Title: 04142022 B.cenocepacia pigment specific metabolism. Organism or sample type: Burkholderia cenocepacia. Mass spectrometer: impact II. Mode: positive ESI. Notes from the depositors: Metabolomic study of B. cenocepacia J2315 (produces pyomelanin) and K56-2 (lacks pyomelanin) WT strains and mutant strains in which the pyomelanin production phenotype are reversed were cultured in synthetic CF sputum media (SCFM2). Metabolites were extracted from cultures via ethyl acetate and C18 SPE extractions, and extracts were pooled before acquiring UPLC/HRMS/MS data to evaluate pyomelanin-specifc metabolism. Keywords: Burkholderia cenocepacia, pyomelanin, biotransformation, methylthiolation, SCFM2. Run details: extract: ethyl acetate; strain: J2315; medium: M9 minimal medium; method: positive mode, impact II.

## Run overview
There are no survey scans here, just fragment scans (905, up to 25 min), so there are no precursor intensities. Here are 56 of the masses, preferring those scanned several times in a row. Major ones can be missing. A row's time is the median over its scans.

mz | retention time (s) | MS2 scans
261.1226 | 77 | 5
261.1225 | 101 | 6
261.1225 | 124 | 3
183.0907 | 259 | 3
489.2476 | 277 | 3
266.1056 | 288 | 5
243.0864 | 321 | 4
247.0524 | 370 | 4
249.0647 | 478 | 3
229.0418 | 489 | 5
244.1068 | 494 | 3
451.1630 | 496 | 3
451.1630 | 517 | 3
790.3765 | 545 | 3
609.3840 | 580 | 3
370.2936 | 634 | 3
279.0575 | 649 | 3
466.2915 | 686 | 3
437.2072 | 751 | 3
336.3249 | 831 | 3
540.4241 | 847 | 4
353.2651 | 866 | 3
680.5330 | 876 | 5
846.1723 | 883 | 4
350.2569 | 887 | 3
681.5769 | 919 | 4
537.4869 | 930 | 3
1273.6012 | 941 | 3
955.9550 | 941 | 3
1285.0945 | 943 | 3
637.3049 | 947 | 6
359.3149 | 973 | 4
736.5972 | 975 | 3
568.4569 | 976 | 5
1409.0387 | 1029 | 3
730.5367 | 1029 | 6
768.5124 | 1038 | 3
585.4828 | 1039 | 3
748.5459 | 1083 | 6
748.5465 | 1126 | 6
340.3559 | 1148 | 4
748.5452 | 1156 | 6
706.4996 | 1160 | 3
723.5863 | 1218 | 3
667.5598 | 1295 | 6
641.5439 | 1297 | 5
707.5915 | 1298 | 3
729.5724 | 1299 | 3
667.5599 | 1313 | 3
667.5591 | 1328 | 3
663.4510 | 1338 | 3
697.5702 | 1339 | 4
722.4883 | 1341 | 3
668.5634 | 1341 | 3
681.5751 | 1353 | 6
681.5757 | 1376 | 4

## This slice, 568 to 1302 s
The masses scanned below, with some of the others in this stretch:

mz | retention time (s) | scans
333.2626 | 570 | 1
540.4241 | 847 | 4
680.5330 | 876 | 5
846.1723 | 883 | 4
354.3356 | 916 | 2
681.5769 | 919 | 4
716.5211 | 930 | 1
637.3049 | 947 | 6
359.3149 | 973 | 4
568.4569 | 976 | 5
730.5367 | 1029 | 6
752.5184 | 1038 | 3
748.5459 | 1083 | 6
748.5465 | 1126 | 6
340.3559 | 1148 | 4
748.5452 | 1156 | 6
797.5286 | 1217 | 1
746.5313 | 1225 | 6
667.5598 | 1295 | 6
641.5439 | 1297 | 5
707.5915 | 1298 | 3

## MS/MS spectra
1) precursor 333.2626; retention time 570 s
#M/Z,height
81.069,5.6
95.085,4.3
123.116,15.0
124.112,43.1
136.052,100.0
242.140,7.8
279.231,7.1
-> Small ions: 124.112 C8H14N+, 81.069 C6H9+.

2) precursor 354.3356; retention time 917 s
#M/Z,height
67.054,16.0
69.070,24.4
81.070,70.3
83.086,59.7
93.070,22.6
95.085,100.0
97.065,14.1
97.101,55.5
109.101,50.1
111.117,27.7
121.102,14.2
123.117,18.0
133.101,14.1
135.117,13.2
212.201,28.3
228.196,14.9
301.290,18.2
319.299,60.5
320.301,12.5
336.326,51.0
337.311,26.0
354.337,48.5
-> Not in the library, but it fragments like FA 22:1 amide offset by +15.9949 = +O. (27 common, 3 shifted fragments) Likely C22H43NO2, observed as [M+H]+. The formula is firmer than the structure.
Peak assignments:
67.054 C5H7+
69.070 C5H9+
81.070 C6H9+
83.086 C6H11+
93.070 C7H9+
95.085 C7H11+
97.065 C6H9O+
97.101 C7H13+
109.101 C8H13+
111.117 C8H15+
121.102 C9H13+
123.117 C9H15+
135.117 C10H15+
212.201 C13H26NO+ loss of C9H18O
228.196 C13H26NO2+ loss of C9H18
319.299 C22H39O+ loss of H2O + NH3
337.311 C22H41O2+ loss of NH3
354.337 C22H44NO2+ (precursor)

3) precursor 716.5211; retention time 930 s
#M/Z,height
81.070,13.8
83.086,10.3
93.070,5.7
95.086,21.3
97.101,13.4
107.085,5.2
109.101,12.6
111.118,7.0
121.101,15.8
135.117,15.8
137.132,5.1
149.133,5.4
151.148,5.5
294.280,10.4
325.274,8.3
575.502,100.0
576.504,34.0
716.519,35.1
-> [M+H]+ of PE 34:2, C39H74NO8P (rule-based lipid annotation).
Peak assignments:
81.070 C6H9+
83.086 C6H11+
93.070 C7H9+
95.086 C7H11+
97.101 C7H13+
107.085 C8H11+
109.101 C8H13+
111.118 C8H15+
121.101 C9H13+
135.117 C10H15+
137.132 C10H17+
149.133 C11H17+
151.148 C11H19+
294.280 C19H36NO+
325.274 C20H37O3+
575.502 C37H67O4+ loss of C2H8NO4P
716.519 C39H75NO8P+ (precursor)

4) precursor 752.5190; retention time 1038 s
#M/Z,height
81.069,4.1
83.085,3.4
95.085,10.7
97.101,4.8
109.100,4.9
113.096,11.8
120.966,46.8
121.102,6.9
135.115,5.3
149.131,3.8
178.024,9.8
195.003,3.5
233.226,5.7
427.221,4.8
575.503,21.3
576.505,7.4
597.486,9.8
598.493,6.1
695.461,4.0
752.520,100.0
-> Ion formula C40H76NNaO8P+; adduct and structure open. Estimated probability 0.93.
Peak assignments:
81.069 C6H9+
83.085 C6H11+
95.085 C7H11+
97.101 C7H13+
109.100 C8H13+
113.096 C7H13O+
121.102 C9H13+
149.131 C11H17+
178.024 C3H10NNaO4P+
195.003 C3H9NaO6P+
233.226 C17H29+
695.461 C37H69NaO8P+ loss of C3H7N
752.520 C40H76NNaO8P+ (precursor)

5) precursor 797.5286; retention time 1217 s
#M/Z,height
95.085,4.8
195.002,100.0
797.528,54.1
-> Tentative composition C42H79NaO10P+.
Peak assignments:
95.085 C7H11+
195.002 C3H9NaO6P+
797.528 C42H79NaO10P+ (precursor)

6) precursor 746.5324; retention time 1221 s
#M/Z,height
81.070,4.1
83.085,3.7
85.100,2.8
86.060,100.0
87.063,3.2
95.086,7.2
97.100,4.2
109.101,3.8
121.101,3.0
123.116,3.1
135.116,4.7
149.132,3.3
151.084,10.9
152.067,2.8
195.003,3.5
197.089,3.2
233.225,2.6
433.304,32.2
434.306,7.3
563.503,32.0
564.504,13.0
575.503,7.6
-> Small ions: 95.086 C7H11+, 86.060 C4H8NO+.

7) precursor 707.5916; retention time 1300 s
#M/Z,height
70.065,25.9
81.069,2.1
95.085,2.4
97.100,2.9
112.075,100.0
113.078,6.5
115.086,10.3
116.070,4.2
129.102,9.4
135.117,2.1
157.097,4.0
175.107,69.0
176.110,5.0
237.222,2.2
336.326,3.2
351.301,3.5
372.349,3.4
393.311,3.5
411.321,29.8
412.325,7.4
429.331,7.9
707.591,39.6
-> Likely formula C42H78N2O6 ([M+H]+, ion C42H79N2O6+). Estimated probability 0.81.
Peak assignments:
70.065 C4H8N+
112.075 C6H10NO+
115.086 C5H11N2O+
116.070 C5H10NO2+
129.102 C6H13N2O+
175.107 C7H15N2O3+
411.321 C23H43N2O4+
429.331 C23H45N2O5+
707.591 C42H79N2O6+ (precursor)

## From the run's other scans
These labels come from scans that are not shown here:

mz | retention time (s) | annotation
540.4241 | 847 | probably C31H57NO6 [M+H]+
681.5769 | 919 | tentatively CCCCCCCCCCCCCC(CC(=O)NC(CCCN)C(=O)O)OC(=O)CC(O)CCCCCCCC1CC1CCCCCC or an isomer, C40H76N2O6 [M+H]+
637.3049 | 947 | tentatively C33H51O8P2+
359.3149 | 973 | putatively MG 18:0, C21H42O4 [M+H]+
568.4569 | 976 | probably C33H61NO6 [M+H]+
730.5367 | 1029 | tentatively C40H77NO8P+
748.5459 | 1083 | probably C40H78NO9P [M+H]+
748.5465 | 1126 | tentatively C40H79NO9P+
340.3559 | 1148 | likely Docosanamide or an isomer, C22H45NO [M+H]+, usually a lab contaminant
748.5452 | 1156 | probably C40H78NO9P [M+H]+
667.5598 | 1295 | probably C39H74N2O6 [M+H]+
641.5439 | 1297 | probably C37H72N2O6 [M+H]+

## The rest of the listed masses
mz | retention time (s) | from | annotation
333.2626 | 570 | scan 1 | unknown
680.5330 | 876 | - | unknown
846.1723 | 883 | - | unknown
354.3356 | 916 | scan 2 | probably C22H43NO2 [M+H]+
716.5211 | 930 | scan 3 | PE 34:2, C39H74NO8P [M+H]+
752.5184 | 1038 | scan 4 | C40H76NNaO8P+
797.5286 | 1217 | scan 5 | tentatively C42H79NaO10P+
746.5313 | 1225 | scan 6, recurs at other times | unknown (perhaps background, or a peak's tail)
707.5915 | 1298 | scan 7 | probably C42H78N2O6 [M+H]+